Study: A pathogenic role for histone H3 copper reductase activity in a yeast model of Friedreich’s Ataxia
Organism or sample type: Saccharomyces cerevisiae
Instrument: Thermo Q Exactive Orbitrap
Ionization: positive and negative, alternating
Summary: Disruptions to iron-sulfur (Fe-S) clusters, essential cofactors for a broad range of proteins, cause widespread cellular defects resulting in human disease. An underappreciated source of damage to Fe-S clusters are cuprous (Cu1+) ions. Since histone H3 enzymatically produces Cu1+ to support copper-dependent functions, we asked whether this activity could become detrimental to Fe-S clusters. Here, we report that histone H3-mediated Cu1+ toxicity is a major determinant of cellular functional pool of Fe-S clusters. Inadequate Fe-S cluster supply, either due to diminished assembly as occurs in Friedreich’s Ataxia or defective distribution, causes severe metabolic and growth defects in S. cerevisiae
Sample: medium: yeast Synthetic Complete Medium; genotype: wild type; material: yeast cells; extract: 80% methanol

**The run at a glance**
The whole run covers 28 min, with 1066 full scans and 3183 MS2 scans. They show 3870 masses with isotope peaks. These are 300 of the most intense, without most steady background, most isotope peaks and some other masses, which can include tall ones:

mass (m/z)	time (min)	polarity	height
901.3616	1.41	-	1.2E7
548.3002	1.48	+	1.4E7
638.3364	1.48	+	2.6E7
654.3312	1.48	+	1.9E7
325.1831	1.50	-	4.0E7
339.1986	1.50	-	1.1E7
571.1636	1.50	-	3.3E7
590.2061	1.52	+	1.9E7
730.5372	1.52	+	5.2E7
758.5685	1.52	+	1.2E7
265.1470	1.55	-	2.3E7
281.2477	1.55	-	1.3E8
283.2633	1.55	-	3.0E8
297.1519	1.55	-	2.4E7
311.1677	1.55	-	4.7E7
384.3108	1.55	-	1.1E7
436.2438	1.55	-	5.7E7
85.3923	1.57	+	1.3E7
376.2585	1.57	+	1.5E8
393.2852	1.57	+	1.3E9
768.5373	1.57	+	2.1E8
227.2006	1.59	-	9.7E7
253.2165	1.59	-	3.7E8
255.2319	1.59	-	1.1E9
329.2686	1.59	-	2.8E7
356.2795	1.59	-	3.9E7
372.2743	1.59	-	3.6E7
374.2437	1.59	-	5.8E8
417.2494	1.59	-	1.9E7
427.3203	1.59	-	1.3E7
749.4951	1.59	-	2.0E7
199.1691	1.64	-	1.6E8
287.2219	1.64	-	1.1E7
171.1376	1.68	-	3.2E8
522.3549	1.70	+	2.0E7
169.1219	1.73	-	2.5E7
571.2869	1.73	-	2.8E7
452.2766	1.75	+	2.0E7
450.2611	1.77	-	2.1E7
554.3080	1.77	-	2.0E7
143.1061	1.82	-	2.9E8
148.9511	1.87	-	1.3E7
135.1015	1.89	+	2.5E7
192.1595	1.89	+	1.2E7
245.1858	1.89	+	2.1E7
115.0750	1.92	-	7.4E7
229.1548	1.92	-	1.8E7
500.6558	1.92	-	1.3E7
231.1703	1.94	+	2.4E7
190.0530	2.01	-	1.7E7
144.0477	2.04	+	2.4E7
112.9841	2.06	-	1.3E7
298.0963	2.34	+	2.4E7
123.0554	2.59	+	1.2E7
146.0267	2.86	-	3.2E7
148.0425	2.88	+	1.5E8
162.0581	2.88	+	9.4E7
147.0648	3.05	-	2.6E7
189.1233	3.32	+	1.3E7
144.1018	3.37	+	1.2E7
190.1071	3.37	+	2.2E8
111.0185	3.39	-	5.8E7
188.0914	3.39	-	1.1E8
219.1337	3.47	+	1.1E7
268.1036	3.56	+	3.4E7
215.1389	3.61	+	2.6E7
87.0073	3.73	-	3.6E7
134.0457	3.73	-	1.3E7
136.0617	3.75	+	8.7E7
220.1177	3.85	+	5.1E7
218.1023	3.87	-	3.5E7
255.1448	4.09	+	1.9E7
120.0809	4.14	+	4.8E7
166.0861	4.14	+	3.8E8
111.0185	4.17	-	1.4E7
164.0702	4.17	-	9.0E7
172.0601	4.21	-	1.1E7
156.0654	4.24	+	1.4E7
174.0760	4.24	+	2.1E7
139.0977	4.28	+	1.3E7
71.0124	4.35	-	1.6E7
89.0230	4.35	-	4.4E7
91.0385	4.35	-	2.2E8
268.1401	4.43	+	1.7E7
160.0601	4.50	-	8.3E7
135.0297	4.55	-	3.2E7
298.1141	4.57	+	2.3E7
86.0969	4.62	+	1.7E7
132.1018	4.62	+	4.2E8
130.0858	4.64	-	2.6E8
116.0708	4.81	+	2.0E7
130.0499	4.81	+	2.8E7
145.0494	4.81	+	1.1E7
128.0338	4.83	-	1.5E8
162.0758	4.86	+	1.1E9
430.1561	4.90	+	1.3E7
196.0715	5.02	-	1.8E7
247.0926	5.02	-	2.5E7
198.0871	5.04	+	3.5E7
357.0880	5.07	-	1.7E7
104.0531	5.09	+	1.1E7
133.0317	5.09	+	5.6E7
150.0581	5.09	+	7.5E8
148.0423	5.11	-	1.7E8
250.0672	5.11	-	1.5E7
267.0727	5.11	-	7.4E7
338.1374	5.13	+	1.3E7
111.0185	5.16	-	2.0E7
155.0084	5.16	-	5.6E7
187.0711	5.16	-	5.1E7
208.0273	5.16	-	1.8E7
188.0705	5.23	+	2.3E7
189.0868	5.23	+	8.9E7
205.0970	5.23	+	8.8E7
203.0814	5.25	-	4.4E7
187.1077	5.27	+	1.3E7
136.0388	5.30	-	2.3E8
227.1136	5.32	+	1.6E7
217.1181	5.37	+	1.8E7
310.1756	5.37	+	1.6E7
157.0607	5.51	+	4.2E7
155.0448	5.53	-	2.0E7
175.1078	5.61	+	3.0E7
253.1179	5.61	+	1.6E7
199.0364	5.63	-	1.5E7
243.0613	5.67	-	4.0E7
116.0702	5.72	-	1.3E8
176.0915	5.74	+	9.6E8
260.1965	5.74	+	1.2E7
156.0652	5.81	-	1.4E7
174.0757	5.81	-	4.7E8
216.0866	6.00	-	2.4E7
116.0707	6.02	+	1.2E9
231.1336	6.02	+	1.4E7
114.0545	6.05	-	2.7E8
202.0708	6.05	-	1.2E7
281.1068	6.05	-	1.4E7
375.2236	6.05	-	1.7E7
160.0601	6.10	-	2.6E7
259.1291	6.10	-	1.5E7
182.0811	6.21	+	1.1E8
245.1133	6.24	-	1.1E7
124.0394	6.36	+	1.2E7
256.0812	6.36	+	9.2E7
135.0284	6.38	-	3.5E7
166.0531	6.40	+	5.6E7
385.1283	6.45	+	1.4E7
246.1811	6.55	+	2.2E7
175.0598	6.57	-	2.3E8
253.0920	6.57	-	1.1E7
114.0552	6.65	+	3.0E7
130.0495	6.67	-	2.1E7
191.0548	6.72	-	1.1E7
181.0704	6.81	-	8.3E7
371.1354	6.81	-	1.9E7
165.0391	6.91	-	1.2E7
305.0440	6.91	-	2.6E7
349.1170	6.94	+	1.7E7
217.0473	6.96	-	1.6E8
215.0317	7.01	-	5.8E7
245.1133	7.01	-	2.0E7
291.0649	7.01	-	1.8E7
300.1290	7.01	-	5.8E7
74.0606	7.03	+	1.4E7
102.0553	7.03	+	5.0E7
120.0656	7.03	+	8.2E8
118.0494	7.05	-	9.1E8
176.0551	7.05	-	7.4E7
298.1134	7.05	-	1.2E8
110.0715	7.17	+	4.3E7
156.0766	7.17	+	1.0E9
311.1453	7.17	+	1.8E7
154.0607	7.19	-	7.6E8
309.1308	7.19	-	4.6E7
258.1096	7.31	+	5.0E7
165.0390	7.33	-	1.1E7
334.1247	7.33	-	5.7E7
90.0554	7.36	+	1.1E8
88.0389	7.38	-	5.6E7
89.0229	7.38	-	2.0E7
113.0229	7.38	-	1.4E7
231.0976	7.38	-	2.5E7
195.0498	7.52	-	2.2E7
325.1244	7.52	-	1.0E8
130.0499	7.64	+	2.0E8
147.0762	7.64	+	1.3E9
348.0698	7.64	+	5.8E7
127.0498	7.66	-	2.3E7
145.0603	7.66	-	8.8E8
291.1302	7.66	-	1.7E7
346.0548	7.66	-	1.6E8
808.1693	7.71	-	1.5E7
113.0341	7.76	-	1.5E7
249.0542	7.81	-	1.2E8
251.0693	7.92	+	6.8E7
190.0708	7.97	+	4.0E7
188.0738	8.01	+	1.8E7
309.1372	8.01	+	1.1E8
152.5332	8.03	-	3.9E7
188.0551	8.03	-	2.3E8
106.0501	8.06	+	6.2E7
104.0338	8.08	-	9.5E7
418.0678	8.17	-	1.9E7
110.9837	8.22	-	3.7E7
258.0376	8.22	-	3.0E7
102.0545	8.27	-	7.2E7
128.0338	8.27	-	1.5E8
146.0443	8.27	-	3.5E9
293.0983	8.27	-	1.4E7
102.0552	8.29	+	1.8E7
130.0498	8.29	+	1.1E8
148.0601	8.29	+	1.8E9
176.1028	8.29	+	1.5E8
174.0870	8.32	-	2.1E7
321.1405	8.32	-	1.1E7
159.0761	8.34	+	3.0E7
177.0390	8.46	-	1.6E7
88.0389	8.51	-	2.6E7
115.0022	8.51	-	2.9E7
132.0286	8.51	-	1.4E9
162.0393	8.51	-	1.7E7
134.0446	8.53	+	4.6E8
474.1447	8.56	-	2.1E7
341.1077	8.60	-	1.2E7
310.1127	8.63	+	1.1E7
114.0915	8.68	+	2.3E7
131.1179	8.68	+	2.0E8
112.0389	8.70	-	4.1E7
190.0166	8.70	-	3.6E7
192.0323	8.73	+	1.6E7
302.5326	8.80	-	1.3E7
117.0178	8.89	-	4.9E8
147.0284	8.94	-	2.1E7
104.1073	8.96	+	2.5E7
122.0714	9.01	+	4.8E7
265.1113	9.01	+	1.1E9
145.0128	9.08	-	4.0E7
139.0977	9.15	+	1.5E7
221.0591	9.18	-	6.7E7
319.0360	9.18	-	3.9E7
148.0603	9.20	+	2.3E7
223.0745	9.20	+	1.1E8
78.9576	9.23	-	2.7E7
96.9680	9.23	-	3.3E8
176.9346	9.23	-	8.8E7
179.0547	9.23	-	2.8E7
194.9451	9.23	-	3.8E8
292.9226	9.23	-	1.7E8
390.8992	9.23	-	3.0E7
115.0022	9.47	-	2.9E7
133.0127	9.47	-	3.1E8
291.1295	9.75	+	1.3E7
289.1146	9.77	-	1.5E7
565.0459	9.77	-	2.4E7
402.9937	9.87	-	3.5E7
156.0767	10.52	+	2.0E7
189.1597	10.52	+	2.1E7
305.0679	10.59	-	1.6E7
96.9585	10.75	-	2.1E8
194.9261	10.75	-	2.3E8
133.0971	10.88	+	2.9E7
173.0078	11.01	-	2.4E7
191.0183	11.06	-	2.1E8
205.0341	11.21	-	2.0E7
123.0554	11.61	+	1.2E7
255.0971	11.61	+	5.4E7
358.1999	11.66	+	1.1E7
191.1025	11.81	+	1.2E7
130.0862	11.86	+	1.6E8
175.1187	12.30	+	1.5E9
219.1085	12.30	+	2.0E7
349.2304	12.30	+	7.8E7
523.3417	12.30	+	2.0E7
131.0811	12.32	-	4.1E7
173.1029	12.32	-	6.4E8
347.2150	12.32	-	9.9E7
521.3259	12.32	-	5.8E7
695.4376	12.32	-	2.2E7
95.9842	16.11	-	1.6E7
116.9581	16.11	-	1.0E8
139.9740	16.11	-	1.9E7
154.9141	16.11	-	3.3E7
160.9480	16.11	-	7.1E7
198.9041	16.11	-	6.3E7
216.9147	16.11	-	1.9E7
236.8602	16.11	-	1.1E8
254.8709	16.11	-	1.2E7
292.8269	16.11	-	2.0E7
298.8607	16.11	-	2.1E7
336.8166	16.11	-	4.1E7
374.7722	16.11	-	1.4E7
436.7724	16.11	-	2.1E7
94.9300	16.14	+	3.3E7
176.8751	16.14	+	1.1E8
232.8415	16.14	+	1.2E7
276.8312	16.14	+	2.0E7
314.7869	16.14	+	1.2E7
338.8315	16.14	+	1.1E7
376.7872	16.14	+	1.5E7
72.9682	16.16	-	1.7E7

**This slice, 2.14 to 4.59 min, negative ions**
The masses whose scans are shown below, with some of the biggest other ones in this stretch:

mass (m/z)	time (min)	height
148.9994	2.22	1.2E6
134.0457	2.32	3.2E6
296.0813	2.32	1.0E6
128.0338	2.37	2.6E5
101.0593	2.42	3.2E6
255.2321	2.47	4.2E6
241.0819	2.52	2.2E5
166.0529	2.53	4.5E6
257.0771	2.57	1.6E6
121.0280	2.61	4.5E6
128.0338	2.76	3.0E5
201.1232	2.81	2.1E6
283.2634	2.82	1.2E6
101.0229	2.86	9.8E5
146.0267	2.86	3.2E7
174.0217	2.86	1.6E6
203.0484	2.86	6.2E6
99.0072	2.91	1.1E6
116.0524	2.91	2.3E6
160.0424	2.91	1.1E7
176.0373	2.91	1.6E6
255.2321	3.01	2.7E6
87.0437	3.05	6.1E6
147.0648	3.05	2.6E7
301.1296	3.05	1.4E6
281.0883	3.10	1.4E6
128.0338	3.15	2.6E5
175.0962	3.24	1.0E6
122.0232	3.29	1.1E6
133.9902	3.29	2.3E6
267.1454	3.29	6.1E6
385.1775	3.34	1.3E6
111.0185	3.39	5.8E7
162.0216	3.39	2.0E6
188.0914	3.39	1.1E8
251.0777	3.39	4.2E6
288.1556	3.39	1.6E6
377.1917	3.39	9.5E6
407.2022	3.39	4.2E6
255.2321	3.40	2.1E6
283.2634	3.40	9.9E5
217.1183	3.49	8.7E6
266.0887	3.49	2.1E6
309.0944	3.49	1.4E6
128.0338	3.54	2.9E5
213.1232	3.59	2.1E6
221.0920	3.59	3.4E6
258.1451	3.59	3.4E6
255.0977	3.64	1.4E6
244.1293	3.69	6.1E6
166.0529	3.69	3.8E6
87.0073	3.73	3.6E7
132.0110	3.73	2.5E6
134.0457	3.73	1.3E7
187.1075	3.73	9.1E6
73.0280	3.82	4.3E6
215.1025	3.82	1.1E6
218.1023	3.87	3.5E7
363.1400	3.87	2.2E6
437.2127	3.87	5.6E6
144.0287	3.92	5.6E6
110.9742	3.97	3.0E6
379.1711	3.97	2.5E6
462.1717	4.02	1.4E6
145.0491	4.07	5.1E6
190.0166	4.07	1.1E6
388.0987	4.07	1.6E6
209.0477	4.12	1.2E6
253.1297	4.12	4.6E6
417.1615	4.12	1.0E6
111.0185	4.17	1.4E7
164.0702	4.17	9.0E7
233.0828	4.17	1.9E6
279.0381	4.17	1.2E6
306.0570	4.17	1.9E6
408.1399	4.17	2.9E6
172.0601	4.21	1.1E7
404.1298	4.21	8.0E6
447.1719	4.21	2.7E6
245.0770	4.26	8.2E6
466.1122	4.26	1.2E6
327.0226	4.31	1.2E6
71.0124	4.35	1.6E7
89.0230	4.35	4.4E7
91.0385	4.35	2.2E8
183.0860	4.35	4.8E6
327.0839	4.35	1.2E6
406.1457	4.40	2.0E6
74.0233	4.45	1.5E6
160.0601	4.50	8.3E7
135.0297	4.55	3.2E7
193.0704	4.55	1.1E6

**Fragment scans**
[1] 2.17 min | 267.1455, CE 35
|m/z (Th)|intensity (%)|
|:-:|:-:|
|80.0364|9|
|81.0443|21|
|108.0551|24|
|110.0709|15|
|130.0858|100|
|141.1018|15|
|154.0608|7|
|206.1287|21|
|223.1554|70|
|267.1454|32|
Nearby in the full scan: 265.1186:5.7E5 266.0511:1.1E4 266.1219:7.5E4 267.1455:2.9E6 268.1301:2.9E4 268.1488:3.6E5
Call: Likely formula C12H20N4O3 ([M-H]-, ion C12H19N4O3-). Confidence 0.98. Class: Carboxylic acids and derivatives.
Ranked candidates for C12H20N4O3 [M-H]-:
- 11% Histidinyl-Leucine, CC(C)CC(NC(=O)C(N)Cc1c[nH]cn1)C(=O)O
- 8% Histidinyl-Isoleucine, CCC(C)C(NC(=O)C(N)Cc1c[nH]cn1)C(=O)O
- 81% none of these
Assigned peaks:
- m/z 80.0364 CH6NO3-
- m/z 154.0608 C6H8N3O2-
- m/z 206.1287 C11H16N3O-
- m/z 223.1554 C11H19N4O-
- m/z 267.1454 precursor

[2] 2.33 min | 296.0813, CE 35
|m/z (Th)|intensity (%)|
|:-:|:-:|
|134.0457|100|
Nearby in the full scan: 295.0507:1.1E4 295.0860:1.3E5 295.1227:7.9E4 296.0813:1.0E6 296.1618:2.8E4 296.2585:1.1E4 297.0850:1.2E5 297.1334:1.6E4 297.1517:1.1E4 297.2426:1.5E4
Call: Likely 5'-methylthioadenosine, CSCC1OC(n2cnc3c(N)ncnc32)C(O)C1O or a close isomer (C11H15N5O3S, [M-H]-). Confidence 0.78.
Ranked candidates for C11H15N5O3S [M-H]-:
- 22% 5'-methylthioadenosine, CSCC1OC(n2cnc3c(N)ncnc32)C(O)C1O
- 4% CSC1C(O)C(CO)OC1n1cnc2c(N)ncnc21
- 74% none of these

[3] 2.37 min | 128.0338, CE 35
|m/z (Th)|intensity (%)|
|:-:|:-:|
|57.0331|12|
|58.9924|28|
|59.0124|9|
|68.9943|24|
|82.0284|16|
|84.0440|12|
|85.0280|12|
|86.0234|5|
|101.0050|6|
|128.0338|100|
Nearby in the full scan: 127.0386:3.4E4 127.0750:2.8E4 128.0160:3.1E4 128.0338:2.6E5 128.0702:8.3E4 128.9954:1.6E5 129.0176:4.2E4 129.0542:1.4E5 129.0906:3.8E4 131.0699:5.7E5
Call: Precursor loses C2H2O to 86.0234, HNCO to 85.0280, CO2 to 84.0440, CH2O2 to 82.0284. By mass alone: 86.0234 C3H4NO2-.

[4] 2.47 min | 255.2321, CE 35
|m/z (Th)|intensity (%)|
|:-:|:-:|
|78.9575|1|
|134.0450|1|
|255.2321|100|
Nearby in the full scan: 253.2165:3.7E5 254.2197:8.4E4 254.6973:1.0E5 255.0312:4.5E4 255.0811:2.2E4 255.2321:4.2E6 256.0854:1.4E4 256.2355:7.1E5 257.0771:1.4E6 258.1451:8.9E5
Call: Likely formula C16H32O2 ([M-H]-, ion C16H31O2-).

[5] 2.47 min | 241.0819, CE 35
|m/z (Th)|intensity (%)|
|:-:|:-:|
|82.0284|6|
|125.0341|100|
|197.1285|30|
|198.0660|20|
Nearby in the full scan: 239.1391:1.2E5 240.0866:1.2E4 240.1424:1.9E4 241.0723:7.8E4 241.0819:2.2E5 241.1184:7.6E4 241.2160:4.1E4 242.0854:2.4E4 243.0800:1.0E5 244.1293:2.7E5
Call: Best ion formula, uncertain: C10H13N2O5-. A better scan would help confirm this.

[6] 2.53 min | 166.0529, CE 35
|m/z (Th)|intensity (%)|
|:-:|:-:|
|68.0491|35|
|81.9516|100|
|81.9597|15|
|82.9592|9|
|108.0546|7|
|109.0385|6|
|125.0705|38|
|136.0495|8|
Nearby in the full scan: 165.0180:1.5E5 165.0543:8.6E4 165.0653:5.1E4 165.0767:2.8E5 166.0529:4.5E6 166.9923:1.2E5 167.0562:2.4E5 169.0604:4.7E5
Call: Reads as inorganic or metal-containing ion. Confidence 0.80.

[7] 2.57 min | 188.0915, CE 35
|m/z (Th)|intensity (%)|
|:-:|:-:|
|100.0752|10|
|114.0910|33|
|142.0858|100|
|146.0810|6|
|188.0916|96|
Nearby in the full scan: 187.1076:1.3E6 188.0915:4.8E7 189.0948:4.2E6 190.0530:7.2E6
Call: Precursor loses CH2O2 to 142.0858, C2H2O3 to 114.0910. By mass alone: 146.0810 C6H12NO3-.

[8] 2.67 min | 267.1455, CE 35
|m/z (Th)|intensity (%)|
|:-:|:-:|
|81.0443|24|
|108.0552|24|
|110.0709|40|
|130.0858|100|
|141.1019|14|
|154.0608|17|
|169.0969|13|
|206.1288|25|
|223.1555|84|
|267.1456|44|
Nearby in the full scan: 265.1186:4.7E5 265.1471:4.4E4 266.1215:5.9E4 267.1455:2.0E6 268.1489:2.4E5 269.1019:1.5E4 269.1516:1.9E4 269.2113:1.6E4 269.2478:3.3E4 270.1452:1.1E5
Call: Likely formula C12H20N4O3 ([M-H]-, ion C12H19N4O3-). Confidence 0.96.
Ranked candidates for C12H20N4O3 [M-H]-:
- 11% Histidinyl-Leucine, CC(C)CC(NC(=O)C(N)Cc1c[nH]cn1)C(=O)O
- 8% Histidinyl-Isoleucine, CCC(C)C(NC(=O)C(N)Cc1c[nH]cn1)C(=O)O
- 81% none of these
Assigned peaks:
- m/z 154.0608 C6H8N3O2-
- m/z 169.0969 C8H13N2O2-
- m/z 206.1288 C11H16N3O-
- m/z 223.1555 C11H19N4O-
- m/z 267.1456 precursor

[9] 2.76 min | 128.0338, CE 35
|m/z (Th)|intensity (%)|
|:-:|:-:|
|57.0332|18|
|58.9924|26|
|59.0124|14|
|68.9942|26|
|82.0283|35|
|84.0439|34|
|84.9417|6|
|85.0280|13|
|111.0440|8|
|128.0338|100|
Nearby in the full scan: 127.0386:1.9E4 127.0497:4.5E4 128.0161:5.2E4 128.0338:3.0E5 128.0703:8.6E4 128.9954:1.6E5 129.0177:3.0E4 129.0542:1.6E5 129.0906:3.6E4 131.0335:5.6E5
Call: Precursor loses HNCO to 85.0280, CO2 to 84.0439, CH2O2 to 82.0283.

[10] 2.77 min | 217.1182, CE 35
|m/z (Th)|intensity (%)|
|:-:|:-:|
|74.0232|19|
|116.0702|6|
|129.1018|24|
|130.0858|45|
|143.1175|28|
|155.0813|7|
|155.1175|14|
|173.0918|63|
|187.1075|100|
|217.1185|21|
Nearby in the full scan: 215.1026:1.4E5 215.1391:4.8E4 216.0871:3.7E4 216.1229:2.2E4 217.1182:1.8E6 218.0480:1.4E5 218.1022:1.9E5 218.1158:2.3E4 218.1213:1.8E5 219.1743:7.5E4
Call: Precursor loses CH2O to 187.1075, C2H2O3 to 143.1175.

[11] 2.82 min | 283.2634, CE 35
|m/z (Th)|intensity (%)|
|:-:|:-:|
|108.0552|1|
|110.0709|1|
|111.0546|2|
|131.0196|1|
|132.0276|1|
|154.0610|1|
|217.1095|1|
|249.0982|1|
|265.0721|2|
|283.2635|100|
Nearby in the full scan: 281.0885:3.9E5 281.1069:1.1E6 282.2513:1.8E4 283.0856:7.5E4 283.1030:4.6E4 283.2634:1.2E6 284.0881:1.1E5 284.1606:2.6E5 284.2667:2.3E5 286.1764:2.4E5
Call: Best ion formula, uncertain: C18H35O2-.

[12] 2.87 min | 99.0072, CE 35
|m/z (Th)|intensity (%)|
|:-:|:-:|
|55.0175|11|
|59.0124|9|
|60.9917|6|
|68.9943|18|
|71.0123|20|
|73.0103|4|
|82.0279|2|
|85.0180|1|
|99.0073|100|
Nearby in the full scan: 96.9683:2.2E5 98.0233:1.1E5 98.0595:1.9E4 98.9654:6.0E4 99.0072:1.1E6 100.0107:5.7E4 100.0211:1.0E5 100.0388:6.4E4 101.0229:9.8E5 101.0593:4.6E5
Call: Precursor loses CO to 71.0123, CO2 to 55.0175.

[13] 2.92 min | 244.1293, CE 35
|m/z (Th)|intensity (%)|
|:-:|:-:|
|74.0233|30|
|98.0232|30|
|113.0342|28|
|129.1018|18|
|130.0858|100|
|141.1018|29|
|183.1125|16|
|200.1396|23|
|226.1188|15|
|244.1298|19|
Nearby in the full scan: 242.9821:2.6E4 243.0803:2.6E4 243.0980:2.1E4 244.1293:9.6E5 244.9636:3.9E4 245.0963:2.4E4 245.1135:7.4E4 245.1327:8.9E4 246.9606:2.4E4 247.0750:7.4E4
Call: Best ion formula, uncertain: C10H18N3O4-. This spectrum alone may not be enough to confirm it.

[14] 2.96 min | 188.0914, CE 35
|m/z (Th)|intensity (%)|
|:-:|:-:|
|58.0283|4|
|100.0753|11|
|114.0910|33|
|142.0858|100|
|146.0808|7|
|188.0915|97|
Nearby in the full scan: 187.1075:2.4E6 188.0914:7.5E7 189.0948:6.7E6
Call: Precursor loses CH2O2 to 142.0858, C2H2O3 to 114.0910.

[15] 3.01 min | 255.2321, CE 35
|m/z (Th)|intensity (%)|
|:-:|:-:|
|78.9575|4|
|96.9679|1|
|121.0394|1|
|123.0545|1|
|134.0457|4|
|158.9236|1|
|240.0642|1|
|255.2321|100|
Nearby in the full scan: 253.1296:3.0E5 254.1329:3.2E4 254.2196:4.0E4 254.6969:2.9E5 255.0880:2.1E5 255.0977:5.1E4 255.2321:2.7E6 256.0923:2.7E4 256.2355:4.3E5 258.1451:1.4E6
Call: Likely formula C16H32O2 ([M-H]-, ion C16H31O2-).

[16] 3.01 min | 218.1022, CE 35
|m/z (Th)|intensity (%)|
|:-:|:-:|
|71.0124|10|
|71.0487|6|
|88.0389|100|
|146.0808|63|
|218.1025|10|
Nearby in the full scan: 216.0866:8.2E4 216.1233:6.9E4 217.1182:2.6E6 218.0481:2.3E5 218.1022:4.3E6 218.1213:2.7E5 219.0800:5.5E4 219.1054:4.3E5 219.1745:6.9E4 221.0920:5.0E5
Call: Ion formula C9H16NO5-; adduct and structure open.

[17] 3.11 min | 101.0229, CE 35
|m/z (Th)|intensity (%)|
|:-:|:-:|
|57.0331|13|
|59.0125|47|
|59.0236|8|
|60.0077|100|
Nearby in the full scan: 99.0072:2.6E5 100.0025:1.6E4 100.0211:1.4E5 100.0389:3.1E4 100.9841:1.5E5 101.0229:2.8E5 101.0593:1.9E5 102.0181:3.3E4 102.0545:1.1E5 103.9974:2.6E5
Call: Precursor loses C2H2O to 59.0125. The spectrum may be mixed.

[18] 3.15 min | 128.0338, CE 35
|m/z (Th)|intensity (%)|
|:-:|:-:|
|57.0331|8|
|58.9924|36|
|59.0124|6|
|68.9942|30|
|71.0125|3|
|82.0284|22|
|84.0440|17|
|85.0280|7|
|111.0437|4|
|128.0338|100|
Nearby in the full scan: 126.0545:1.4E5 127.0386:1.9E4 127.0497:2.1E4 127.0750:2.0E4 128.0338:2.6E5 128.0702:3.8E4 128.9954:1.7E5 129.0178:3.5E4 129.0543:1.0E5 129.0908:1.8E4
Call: Precursor loses HNCO to 85.0280, CO2 to 84.0440, CH2O2 to 82.0284. By mass alone: 71.0125 C3H3O2-.

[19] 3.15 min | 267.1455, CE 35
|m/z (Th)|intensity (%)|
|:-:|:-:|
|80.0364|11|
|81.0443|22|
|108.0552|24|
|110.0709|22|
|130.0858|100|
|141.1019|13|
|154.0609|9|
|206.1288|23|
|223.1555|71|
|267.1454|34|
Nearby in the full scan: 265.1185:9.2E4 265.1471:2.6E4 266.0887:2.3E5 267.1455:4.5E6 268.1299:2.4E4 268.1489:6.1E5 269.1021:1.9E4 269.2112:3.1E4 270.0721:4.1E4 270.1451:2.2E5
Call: Likely formula C12H20N4O3 ([M-H]-, ion C12H19N4O3-). Confidence 0.98.
Ranked candidates for C12H20N4O3 [M-H]-:
- 11% Histidinyl-Leucine, CC(C)CC(NC(=O)C(N)Cc1c[nH]cn1)C(=O)O
- 8% Histidinyl-Isoleucine, CCC(C)C(NC(=O)C(N)Cc1c[nH]cn1)C(=O)O
- 81% none of these
Assigned peaks:
- m/z 80.0364 CH6NO3-
- m/z 154.0609 C6H8N3O2-
- m/z 206.1288 C11H16N3O-
- m/z 223.1555 C11H19N4O-
- m/z 267.1454 precursor

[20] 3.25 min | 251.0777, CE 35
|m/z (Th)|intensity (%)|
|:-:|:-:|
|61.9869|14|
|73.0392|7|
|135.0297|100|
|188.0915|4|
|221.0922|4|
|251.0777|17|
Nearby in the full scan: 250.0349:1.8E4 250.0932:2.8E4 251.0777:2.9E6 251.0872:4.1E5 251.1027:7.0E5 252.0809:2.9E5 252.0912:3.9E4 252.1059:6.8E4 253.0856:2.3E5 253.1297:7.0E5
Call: Ranked ion formulas (unconfirmed): C10H11N4O4- 0.74.

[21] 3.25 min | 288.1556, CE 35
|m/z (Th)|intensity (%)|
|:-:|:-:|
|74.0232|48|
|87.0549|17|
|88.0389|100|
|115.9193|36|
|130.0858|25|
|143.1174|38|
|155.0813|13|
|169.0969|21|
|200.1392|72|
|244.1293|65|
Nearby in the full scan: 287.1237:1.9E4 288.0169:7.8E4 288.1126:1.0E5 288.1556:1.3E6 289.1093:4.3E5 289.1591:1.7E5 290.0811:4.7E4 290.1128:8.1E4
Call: Best ion formula, uncertain: C12H22N3O5-. This spectrum alone may not be enough to confirm it.

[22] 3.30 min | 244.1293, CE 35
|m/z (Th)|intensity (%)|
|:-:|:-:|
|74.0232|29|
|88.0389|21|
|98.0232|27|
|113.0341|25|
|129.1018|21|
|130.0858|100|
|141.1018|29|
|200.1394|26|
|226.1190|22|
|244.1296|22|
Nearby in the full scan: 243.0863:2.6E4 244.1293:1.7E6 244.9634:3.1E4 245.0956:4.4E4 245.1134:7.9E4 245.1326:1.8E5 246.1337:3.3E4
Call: Best ion formula, uncertain: C10H18N3O4-. This spectrum alone may not be enough to confirm it.

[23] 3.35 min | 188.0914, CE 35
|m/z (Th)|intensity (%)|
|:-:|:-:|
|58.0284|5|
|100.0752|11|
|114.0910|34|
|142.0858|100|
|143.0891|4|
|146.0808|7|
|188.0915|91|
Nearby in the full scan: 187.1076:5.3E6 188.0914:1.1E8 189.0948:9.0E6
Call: Precursor loses CH2O2 to 142.0858, C2H2O3 to 114.0910.

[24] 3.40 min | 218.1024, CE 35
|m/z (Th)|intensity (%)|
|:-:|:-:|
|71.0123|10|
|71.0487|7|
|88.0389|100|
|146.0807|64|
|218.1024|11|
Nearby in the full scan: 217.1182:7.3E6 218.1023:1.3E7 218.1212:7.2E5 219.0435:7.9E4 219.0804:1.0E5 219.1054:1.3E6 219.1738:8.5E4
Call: Ion formula C9H16NO5-; adduct and structure open.

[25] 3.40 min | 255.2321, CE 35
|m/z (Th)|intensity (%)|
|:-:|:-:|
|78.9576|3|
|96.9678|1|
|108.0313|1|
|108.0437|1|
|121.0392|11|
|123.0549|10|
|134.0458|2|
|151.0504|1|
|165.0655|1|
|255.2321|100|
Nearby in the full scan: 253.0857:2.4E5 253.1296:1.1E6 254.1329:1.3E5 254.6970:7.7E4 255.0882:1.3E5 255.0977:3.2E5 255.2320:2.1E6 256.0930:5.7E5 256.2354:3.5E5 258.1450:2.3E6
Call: Ion formula C16H31O2-; adduct and structure open.

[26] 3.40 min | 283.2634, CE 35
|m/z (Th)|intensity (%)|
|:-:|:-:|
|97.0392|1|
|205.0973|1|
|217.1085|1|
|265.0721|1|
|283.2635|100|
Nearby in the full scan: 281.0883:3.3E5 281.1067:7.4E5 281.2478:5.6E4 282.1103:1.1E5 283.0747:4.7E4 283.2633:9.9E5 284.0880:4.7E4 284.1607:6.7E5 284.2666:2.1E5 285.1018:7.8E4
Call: Best ion formula, uncertain: C18H35O2-.

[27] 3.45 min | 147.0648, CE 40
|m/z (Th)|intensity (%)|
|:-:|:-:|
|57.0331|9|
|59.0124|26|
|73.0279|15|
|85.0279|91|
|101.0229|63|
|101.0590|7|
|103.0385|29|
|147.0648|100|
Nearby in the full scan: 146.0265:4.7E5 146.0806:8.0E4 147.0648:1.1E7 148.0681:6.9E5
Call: Ion formula C6H11O4-; adduct and structure open. A better scan would help confirm this. Much of the strong signal is not assigned to this ion.

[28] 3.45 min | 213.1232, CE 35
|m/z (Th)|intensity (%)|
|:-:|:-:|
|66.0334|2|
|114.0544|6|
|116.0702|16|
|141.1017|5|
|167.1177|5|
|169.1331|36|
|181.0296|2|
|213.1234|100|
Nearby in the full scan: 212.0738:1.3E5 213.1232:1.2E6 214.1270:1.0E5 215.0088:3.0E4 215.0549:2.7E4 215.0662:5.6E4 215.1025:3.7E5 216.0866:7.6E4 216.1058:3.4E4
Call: Precursor loses CO2 to 169.1331, CH2O2 to 167.1177.

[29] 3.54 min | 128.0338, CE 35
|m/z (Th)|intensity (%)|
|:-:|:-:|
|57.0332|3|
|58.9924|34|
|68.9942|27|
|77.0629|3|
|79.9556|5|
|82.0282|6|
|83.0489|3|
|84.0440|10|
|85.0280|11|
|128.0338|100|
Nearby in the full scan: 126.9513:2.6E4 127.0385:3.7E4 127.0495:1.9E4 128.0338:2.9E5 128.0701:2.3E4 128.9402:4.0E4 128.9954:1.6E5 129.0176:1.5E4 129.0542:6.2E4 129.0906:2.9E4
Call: Precursor loses HNCO to 85.0280, CO2 to 84.0440, CH2O2 to 82.0282.

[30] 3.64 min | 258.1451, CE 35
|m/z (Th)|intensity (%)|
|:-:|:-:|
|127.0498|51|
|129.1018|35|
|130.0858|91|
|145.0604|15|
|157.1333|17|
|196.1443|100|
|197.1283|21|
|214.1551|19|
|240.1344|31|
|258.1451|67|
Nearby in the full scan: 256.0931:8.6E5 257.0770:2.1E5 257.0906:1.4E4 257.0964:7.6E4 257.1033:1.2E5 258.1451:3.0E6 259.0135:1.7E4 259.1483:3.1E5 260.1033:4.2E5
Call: Likely formula C11H21N3O4 ([M-H]-, ion C11H20N3O4-).

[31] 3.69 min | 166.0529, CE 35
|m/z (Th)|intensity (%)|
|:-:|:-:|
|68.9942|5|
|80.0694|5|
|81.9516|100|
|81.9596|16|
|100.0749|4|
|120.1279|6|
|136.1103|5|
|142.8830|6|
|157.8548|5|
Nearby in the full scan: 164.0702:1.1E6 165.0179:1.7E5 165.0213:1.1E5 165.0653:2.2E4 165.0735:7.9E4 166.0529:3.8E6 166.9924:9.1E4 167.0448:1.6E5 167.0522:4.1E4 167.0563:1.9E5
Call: Reads as inorganic or metal-containing ion. A better scan would help confirm this. Confidence 0.77.

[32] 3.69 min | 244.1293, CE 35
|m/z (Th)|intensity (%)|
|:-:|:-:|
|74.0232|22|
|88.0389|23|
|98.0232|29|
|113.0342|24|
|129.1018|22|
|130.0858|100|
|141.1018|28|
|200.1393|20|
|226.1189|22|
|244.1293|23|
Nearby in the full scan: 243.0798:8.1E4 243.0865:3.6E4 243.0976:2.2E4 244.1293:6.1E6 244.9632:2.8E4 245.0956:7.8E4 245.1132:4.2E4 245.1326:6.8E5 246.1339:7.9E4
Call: Best ion formula, uncertain: C10H18N3O4-. This spectrum alone may not be enough to confirm it.

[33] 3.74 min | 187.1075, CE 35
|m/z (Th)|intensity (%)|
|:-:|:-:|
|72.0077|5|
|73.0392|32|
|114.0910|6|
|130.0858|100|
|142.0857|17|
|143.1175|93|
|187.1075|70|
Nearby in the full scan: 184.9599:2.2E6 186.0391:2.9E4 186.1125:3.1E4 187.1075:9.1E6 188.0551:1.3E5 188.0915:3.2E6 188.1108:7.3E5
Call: Best ion formula, uncertain: C8H15N2O3-. This spectrum alone may not be enough to confirm it.

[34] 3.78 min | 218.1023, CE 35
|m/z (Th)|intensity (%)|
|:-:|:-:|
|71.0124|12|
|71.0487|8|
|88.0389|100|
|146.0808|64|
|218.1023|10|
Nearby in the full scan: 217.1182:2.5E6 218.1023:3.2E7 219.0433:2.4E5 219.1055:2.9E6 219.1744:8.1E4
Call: Ion formula C9H16NO5-; adduct and structure open.

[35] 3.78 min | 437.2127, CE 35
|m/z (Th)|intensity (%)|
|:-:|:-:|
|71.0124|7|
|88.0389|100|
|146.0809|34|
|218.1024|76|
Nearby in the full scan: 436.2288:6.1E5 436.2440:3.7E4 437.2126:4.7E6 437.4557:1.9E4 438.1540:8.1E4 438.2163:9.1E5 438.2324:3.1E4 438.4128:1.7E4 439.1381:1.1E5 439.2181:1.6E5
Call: Ion formula C18H33N2O10-; adduct and structure open. Confidence 1.00.
Assigned peaks:
- m/z 146.0809 C6H12NO3-
- m/z 218.1024 C9H16NO5-

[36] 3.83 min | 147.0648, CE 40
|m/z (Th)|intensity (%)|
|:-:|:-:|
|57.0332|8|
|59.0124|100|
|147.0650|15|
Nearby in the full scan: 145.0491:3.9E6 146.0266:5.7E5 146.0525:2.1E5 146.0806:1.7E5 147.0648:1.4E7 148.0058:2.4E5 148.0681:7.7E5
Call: Ion formula C6H11O4-; adduct and structure open. A better scan would help confirm this.

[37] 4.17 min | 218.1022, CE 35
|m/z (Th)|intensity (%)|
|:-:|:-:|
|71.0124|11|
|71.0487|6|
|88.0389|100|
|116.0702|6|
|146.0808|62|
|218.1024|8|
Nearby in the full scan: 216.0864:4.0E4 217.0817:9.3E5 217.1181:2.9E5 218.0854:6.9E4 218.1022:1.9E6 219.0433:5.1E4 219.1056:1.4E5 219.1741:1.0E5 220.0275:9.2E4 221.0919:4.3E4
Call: Ion formula C9H16NO5-; adduct and structure open.

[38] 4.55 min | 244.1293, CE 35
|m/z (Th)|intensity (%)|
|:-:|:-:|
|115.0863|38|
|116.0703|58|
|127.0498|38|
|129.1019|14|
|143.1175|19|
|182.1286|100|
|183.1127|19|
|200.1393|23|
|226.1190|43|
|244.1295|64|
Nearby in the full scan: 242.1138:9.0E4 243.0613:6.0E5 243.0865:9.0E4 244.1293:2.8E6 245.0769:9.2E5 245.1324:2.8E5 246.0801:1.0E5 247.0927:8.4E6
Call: Precursor loses H2O to 226.1190, CO2 to 200.1393, C5H7NO3 to 115.0863.

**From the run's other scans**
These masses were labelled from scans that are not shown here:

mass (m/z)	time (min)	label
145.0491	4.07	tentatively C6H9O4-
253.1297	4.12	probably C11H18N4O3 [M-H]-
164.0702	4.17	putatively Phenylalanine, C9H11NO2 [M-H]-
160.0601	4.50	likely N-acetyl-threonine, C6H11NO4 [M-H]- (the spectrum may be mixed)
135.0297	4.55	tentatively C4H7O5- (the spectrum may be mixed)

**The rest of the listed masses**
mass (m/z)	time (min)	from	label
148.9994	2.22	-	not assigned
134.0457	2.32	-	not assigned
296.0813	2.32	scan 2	likely 5'-methylthioadenosine or an isomer, C11H15N5O3S [M-H]-
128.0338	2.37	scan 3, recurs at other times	not assigned (perhaps background, or a peak's tail)
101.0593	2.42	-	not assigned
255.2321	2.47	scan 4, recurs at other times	probably C16H32O2 [M-H]- (perhaps background, or a peak's tail)
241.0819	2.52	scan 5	tentatively C10H13N2O5-
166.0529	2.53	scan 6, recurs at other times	probably an inorganic or metal-containing ion (perhaps background, or a peak's tail)
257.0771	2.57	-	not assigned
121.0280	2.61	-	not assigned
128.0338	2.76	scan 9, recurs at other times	not assigned (perhaps background, or a peak's tail)
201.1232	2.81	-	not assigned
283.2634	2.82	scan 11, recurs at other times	tentatively C18H35O2- (perhaps background, or a peak's tail)
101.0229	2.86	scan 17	not assigned
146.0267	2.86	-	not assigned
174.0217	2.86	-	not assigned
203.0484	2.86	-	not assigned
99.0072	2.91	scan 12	not assigned
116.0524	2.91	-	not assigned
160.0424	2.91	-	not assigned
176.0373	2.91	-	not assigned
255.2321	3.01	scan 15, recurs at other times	probably C16H32O2 [M-H]- (perhaps background, or a peak's tail)
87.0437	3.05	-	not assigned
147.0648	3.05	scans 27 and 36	probably C6H11O4- (the spectrum may be mixed)
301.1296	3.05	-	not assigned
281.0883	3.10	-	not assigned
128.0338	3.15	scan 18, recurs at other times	not assigned (perhaps background, or a peak's tail)
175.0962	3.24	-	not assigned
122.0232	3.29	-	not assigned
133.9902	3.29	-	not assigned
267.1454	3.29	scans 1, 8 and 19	probably C12H20N4O3 [M-H]-
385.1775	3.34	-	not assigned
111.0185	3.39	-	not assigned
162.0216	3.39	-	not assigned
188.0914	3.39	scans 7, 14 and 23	not assigned
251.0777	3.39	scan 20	not assigned
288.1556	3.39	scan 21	tentatively C12H22N3O5-
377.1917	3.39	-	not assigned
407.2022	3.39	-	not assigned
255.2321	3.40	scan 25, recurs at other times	probably C16H31O2- (perhaps background, or a peak's tail)
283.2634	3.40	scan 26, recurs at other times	tentatively C18H35O2- (perhaps background, or a peak's tail)
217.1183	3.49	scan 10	not assigned
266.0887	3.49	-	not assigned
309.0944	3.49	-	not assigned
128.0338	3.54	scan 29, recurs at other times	not assigned (perhaps background, or a peak's tail)
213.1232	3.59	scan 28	not assigned
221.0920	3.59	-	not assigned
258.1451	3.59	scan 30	probably C11H21N3O4 [M-H]-
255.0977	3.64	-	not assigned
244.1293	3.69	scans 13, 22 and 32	tentatively C10H18N3O4-
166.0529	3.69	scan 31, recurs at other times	probably an inorganic or metal-containing ion (perhaps background, or a peak's tail)
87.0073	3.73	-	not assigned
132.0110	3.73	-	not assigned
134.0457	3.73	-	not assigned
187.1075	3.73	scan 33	tentatively C8H15N2O3-
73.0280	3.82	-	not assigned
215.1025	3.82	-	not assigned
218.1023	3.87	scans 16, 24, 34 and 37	probably C9H16NO5-
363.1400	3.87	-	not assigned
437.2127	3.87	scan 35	C18H33N2O10-
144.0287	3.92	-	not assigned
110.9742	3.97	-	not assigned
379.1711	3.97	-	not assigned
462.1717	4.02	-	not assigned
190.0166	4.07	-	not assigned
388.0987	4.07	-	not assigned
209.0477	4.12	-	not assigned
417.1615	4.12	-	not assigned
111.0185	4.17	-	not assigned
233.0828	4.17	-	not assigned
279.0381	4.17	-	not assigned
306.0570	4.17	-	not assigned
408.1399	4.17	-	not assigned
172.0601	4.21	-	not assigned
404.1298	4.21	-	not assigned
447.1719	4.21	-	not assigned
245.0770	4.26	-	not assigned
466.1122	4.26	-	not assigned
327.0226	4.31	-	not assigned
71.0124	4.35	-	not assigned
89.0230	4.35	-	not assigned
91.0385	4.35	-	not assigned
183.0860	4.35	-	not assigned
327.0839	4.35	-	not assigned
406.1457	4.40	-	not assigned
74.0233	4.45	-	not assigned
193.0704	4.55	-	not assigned